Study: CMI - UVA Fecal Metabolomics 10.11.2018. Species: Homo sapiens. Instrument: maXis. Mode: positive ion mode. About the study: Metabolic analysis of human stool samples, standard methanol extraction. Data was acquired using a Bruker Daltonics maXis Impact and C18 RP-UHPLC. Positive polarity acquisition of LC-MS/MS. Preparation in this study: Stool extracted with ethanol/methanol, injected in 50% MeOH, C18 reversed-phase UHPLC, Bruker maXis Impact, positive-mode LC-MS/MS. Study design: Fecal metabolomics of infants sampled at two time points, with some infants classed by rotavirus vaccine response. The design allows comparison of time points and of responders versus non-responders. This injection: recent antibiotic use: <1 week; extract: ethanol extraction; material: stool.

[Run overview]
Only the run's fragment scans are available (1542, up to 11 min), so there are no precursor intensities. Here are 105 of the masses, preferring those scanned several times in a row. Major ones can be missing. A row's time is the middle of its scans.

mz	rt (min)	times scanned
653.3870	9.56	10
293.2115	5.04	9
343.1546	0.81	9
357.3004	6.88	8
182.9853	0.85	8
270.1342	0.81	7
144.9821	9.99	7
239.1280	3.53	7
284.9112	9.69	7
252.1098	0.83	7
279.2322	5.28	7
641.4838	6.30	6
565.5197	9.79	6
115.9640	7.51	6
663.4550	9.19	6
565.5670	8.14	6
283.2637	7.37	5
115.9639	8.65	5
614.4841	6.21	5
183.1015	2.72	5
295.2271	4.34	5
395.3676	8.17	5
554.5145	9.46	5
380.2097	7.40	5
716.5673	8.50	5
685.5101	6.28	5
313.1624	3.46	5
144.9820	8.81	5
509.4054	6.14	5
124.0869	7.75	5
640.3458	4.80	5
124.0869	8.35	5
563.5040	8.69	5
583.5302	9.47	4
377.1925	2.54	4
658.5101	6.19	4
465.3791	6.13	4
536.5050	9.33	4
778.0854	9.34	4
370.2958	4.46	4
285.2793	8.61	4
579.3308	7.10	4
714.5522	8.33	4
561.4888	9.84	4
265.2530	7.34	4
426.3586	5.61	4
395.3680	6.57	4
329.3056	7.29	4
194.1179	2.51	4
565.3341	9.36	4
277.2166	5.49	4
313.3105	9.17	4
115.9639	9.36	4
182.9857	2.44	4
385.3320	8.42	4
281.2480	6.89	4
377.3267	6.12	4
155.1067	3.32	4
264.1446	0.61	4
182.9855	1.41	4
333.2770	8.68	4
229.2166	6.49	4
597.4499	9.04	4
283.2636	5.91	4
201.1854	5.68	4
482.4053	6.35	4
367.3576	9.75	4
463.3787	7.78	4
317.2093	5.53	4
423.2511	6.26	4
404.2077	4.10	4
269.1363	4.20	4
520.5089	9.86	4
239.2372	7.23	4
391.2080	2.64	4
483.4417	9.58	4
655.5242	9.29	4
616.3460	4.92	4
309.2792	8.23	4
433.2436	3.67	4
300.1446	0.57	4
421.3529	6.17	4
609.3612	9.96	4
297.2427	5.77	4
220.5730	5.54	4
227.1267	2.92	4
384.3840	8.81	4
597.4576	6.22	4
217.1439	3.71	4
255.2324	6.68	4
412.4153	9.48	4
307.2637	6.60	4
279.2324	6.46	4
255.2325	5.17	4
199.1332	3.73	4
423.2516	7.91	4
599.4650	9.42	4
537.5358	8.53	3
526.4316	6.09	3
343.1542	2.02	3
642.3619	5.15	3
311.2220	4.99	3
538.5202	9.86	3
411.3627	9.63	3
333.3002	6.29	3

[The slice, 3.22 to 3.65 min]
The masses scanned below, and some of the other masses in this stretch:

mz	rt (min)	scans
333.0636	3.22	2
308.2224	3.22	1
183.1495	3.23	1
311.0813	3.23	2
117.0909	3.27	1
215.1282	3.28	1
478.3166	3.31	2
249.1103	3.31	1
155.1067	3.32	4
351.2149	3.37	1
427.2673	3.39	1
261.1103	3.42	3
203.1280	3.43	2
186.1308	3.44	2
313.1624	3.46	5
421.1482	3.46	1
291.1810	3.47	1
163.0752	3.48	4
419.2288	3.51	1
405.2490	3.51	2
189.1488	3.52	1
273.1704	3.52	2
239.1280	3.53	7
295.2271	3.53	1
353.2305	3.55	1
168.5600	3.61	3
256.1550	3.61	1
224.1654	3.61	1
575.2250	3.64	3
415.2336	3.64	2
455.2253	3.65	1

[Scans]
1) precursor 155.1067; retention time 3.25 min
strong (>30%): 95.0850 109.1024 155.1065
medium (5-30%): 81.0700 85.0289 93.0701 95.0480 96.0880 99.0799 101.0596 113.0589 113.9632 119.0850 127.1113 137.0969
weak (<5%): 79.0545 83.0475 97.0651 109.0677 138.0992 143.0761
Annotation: C9H15O2+; most likely C9H14O2 as [M+H]+. No structure assigned.
Peak formulas, by exact mass:
- 155.1065 C9H15O2+ precursor
- 137.0969 C9H13O+
- 127.1113 C8H15O+
- 119.0850 C9H11+
- 113.0589 C6H9O2+
- 101.0596 C5H9O2+
- 99.0799 C6H11O+
- 95.0850 C7H11+
- 93.0701 C7H9+
- 85.0289 C4H5O2+
- 81.0700 C6H9+
Chance of each structure for C9H14O2 [M+H]+:
- 5-pent-1-enyloxolan-2-one, CCCC=CC1CCC(=O)O1: 0.14
- 5-(3-methylbut-1-enyl)oxolan-2-one, CC(C)C=CC1CCC(=O)O1: 0.04
- none of these: 0.82

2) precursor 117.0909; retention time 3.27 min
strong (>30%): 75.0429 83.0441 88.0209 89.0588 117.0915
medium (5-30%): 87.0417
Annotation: Ion formula C6H13O2+; adduct and structure open. This scan alone may not settle the call.

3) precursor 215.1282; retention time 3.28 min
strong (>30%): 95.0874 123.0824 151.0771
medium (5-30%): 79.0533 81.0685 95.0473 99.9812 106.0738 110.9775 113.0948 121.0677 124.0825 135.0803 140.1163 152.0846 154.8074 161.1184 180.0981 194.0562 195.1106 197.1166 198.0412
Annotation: Ion formula C11H19O4+; adduct and structure open. This scan alone may not settle the call. Much of the strong signal is not assigned to this ion.

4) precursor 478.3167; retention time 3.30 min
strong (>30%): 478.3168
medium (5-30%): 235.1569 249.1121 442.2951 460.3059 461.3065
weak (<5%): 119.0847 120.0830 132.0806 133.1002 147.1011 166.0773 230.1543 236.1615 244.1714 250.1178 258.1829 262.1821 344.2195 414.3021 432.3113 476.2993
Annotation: C27H44NO6+; most likely C27H43NO6 as [M+H]+. No structure assigned.
Peak formulas, by exact mass:
- 478.3168 C27H44NO6+ precursor
- 460.3059 C27H42NO5+
- 442.2951 C27H40NO4+
- 432.3113 C26H42NO4+
- 249.1121 C14H17O4+
- 235.1569 C14H21NO2+•
- 230.1543 C15H20NO+
- 147.1011 C7H15O3+
- 133.1002 C10H13+
- 132.0806 C9H10N+
- 119.0847 C9H11+
Chance of each structure for C27H43NO6 [M+H]+:
- Pingbeimine C, CC1CCC2N(C1)CC1C(C(O)CC3(O)C1CC1C3C(O)C(=O)C3CC(O)CCC31C)C2(C)O: 0.24
- CC1CCC2N(C1)CC1CC3CC4C(C(O)C(=O)C5CC(O)CCC54C)C3(O)C(O)C1C2(C)O: 0.07
- CC1CCC2N(C1)CC1C(C(O)CC3(O)C4CC(=O)C5CC(O)CCC5(C)C4CC13O)C2(C)O (in silico): 0.03
- none of these: 0.66

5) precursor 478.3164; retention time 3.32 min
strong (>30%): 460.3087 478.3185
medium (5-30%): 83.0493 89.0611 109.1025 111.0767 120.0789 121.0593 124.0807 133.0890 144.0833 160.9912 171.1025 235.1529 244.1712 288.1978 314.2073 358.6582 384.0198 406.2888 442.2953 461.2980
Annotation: Ion formula C27H44NO6+; adduct and structure open. This scan alone may not settle the call.

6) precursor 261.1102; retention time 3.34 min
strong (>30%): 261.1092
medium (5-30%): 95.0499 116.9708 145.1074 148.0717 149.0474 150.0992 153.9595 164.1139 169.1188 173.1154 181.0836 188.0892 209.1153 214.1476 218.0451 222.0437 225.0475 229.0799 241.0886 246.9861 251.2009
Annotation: Tentative composition C13H18NaO4+. This ion alone may not settle the call.

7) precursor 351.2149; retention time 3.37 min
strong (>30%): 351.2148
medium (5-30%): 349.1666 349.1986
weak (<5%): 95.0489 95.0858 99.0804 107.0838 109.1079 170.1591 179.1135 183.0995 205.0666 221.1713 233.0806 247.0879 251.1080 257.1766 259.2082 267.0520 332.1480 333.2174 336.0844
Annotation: Tentative composition C18H32NaO5+. This scan alone may not settle the call.

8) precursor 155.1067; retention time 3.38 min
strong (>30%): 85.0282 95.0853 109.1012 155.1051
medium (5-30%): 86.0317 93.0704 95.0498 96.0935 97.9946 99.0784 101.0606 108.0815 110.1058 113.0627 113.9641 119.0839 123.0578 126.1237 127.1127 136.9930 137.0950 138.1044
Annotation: Mass differences fit H2O to 137.0950, CO to 127.1127, CH2O2 to 109.1012, C2H4O2 to 95.0853. Candidate ion formulas, none certain: C9H15O2+ 0.86. Assuming C9H15O2+: assigned product ions: 127.1127 C8H15O+, 109.1012 C8H13+, 101.0606 C5H9O2+, 95.0853 C7H11+, 95.0498 C6H7O+, 93.0704 C7H9+, 85.0282 C4H5O2+. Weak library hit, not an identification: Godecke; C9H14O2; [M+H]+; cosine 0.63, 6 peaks.

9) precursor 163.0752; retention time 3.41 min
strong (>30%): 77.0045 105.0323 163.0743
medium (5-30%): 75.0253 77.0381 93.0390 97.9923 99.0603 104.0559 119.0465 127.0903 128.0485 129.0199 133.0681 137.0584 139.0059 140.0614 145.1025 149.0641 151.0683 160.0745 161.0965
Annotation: Ion formula C10H11O2+; adduct and structure open. This scan alone may not settle the call.

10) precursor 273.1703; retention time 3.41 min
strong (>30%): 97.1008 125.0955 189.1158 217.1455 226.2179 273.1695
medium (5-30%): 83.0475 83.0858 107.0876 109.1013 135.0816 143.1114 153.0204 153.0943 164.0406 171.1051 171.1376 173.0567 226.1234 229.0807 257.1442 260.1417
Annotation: Ion formula C14H25O5+; adduct and structure open. This scan alone may not settle the call.

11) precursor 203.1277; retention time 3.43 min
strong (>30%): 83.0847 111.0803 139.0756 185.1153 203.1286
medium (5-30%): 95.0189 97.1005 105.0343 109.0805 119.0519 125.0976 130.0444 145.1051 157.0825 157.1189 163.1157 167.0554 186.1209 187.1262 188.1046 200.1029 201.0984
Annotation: Tentative composition C10H19O4+.
Peak formulas, by exact mass:
- 203.1286 C10H19O4+ precursor
- 139.0756 C8H11O2+
- 111.0803 C7H11O+
- 105.0343 C7H5O+
- 97.1005 C7H13+
- 83.0847 C6H11+
Chance of each structure for C10H18O4 [M+H]+:
- 8-ethoxy-8-oxooctanoic acid, CCOC(=O)CCCCCCC(=O)O: 0.15
- none of these: 0.85

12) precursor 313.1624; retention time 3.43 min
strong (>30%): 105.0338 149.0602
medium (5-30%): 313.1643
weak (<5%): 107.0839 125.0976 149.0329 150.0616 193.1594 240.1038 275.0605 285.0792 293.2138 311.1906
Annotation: Tentative composition C14H26NaO6+. This ion alone may not settle the call.
Peak formulas, by exact mass:
- 313.1643 C14H26NaO6+ precursor
- 193.1594 C13H21O+
- 149.0602 C9H9O2+
- 105.0338 C7H5O+

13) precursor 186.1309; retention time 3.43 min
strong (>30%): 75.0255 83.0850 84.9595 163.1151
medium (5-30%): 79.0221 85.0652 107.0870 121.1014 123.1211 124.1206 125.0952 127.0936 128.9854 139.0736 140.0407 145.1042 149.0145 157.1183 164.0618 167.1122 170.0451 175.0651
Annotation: No confident match or formula.

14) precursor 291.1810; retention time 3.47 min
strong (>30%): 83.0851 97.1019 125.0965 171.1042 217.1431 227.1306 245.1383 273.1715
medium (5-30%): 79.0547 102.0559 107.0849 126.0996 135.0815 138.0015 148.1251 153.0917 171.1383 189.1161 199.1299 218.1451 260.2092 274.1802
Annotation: C14H27O6+; most likely C14H26O6 as [M+H]+. No structure assigned.
Peak formulas, by exact mass:
- 245.1383 C12H21O5+
- 217.1431 C11H21O4+
- 171.1383 C10H19O2+
- 153.0917 C9H13O2+
- 125.0965 C8H13O+
- 107.0849 C8H11+
- 97.1019 C7H13+
- 83.0851 C6H11+
- 79.0547 C6H7+
Chance of each structure for C14H26O6 [M+H]+:
- 9-O-(2,3-dihydroxypropyl) 1-O-ethyl nonanedioate, CCOC(=O)CCCCCCCC(=O)OCC(O)CO (in silico): 0.18
- none of these: 0.82

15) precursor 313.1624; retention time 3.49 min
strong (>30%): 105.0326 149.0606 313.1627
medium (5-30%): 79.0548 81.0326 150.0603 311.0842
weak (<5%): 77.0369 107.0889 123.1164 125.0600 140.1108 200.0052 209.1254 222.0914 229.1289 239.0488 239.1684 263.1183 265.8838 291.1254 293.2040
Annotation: Appears at about the same time as scan 14, and together they fit one molecule, C14H26O6, as [M+H]+ there and [M+Na]+ here. So this ion is probably C14H26NaO6+.
Peak formulas, by exact mass:
- 313.1627 C14H26NaO6+ precursor
- 149.0606 C9H9O2+
- 105.0326 C7H5O+
- 81.0326 C5H5O+
- 79.0548 C6H7+

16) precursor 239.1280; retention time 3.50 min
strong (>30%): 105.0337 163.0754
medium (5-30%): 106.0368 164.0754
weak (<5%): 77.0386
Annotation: C13H19O4+; most likely C13H18O4 as [M+H]+. No structure assigned.
Peak formulas, by exact mass:
- 163.0754 C10H11O2+
- 105.0337 C7H5O+

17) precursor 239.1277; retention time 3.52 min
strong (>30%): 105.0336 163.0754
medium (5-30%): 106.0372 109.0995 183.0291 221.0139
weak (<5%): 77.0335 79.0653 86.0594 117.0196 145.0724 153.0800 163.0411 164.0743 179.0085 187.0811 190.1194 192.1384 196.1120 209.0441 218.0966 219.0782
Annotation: C13H19O4+; most likely C13H18O4 as [M+H]+. No structure assigned. This scan alone may not settle the call.
Peak formulas, by exact mass:
- 163.0754 C10H11O2+
- 105.0336 C7H5O+

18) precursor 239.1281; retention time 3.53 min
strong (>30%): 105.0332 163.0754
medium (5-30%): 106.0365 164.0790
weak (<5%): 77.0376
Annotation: C13H19O4+; most likely C13H18O4 as [M+H]+. No structure assigned.
Peak formulas, by exact mass:
- 163.0754 C10H11O2+
- 105.0332 C7H5O+

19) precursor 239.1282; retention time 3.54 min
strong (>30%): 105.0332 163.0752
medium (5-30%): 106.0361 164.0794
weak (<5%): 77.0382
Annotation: C13H19O4+; most likely C13H18O4 as [M+H]+. No structure assigned.
Peak formulas, by exact mass:
- 163.0752 C10H11O2+
- 105.0332 C7H5O+
- 77.0382 C6H5+

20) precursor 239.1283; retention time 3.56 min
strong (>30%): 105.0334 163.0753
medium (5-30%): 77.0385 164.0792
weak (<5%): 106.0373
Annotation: C13H19O4+; most likely C13H18O4 as [M+H]+. No structure assigned.
Peak formulas, by exact mass:
- 163.0753 C10H11O2+
- 105.0334 C7H5O+
- 77.0385 C6H5+

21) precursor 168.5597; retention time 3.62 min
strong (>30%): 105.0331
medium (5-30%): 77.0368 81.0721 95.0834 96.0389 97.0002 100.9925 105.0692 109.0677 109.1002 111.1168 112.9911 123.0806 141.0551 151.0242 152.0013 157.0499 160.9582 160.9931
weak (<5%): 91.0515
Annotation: No confident match or formula.

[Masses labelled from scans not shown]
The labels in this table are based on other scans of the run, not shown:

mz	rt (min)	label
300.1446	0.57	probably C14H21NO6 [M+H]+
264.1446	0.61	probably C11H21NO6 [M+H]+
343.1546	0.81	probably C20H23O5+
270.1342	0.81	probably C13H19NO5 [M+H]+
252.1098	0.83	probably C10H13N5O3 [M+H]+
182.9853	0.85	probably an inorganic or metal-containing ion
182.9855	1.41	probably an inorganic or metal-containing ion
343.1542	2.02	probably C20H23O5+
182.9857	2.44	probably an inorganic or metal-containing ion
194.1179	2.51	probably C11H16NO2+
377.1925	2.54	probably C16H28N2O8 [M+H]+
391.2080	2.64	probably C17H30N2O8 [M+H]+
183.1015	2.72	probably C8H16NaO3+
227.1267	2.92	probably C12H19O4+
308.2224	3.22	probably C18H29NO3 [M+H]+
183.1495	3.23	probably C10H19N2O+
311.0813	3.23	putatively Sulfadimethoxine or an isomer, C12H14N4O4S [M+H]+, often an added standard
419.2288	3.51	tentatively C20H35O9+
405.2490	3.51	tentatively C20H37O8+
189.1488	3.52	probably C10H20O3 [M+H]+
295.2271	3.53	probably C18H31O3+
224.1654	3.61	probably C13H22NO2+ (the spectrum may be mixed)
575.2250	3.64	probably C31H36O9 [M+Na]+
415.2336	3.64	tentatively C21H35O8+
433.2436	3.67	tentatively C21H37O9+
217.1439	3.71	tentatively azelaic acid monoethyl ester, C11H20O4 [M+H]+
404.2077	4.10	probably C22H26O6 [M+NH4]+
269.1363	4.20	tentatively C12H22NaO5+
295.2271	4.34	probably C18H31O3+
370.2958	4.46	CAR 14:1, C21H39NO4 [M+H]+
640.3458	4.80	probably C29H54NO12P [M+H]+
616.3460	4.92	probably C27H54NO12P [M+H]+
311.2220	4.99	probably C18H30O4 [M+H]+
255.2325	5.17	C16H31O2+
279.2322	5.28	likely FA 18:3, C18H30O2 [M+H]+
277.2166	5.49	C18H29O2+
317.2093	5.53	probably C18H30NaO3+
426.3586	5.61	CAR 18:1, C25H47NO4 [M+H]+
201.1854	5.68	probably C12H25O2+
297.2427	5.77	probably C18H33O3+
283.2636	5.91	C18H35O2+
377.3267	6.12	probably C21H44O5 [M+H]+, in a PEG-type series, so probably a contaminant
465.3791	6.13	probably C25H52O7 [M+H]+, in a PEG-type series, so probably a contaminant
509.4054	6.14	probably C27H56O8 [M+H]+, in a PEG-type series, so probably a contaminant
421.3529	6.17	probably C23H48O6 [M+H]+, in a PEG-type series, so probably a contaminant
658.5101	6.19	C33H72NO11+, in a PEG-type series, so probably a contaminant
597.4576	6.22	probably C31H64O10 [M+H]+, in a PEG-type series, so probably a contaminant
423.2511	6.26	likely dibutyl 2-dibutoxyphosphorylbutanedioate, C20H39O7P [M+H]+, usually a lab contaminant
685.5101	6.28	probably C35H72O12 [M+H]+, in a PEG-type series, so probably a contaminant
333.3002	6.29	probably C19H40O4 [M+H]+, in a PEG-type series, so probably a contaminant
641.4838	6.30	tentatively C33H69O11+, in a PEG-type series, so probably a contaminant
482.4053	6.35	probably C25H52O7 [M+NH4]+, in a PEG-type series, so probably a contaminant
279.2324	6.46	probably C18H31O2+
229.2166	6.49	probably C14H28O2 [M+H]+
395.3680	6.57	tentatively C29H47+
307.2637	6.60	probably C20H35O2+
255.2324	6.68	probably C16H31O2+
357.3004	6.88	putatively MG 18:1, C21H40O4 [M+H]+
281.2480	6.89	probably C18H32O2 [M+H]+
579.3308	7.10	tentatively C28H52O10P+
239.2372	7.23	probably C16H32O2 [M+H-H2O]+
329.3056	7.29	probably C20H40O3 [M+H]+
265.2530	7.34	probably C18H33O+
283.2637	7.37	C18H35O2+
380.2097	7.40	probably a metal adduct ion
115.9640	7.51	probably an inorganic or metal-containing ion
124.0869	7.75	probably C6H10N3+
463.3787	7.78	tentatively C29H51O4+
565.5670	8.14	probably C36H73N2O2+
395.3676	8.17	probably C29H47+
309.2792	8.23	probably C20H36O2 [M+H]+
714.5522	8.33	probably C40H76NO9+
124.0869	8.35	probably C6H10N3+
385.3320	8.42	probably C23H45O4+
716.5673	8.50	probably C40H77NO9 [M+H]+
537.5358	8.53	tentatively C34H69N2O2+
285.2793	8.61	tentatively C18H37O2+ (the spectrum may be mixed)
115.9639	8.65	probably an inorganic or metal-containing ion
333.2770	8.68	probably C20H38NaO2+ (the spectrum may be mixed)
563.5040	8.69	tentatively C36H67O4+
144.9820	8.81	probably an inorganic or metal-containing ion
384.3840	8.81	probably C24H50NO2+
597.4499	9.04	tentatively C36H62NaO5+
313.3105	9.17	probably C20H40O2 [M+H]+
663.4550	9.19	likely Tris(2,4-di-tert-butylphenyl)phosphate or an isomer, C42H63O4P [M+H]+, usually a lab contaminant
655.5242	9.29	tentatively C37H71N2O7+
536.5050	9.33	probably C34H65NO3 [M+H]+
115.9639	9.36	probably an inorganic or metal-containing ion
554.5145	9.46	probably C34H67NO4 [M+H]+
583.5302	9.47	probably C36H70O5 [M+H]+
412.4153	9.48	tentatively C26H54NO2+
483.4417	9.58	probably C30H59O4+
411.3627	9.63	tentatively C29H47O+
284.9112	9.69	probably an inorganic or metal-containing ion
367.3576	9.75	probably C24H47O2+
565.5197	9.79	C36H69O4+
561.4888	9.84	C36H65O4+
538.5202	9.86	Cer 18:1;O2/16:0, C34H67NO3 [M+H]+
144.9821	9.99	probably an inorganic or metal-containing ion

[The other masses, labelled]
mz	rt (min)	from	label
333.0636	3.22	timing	probably [M+Na]+ of the molecule that gives 311.0813 (putatively Sulfadimethoxine or an isomer), often an added standard
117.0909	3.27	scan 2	probably C6H13O2+
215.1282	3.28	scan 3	probably C11H19O4+ (the spectrum may be mixed)
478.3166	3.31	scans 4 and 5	probably C27H43NO6 [M+H]+
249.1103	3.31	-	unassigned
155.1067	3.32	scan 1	probably C9H14O2 [M+H]+
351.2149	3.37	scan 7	tentatively C18H32NaO5+
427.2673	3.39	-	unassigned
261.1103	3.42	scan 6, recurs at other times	tentatively C13H18NaO4+ (perhaps background, or a peak's tail)
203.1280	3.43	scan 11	tentatively C10H19O4+
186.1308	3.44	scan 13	unassigned
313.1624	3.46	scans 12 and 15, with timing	probably [M+Na]+ of the molecule that gives 291.1810 (C14H26O6)
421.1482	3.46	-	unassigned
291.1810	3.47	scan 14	probably C14H26O6 [M+H]+
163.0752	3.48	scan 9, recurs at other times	probably C10H11O2+ (perhaps background, or a peak's tail)
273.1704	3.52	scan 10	probably C14H25O5+
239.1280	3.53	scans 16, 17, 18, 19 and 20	probably C13H18O4 [M+H]+
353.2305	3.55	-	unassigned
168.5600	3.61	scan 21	unassigned
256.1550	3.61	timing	probably [M+NH4]+ of the molecule that gives 239.1280 (C13H18O4)
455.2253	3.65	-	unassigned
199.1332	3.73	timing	probably [M+H-H2O]+ of the molecule that gives 217.1439 (tentatively azelaic acid monoethyl ester)
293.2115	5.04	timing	probably [M+H-H2O]+ of the molecule that gives 311.2220 (C18H30O4)
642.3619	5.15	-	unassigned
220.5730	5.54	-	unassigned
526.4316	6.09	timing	probably [M+NH4]+ of the molecule that gives 509.4054 (C27H56O8), in a PEG-type series, so probably a contaminant
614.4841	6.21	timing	probably [M+NH4]+ of the molecule that gives 597.4576 (C31H64O10), in a PEG-type series, so probably a contaminant
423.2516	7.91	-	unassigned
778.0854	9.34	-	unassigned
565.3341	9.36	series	likely a PEG-type polymer or detergent, one of a series 44.026 Da apart in neutral mass
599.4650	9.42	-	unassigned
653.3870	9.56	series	likely a PEG-type polymer or detergent, one of a series 44.026 Da apart in neutral mass
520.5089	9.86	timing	probably [M+H-H2O]+ of the molecule that gives 538.5202 (Cer 18:1;O2/16:0)
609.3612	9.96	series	likely a PEG-type polymer or detergent, one of a series 44.026 Da apart in neutral mass

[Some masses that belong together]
- At 3.23 min, 2 masses probably come from one molecule, putatively Sulfadimethoxine or an isomer (C12H14N4O4S), often an added standard: 311.0813 [M+H]+ and 333.0636 [M+Na]+.
- At 3.47 min, 2 masses probably come from one molecule, C14H26O6: 291.1810 [M+H]+ and 313.1624 [M+Na]+.
- At 3.53 min, 2 masses probably come from one molecule, C13H18O4: 239.1280 [M+H]+ and 256.1550 [M+NH4]+.
- At 3.71 min, 2 masses probably come from one molecule, tentatively azelaic acid monoethyl ester (C11H20O4): 217.1439 [M+H]+ and 199.1332 [M+H-H2O]+.
- At 4.99 min, 2 masses probably come from one molecule, C18H30O4: 311.2220 [M+H]+ and 293.2115 [M+H-H2O]+.
- At 6.14 min, 2 masses probably come from one molecule, C27H56O8, in a PEG-type series, so probably a contaminant: 509.4054 [M+H]+ and 526.4316 [M+NH4]+.
- At 6.22 min, 2 masses probably come from one molecule, C31H64O10, in a PEG-type series, so probably a contaminant: 597.4576 [M+H]+ and 614.4841 [M+NH4]+.
- At 9.86 min, 2 masses probably come from one molecule, Cer 18:1;O2/16:0 (C34H67NO3): 538.5202 [M+H]+ and 520.5089 [M+H-H2O]+.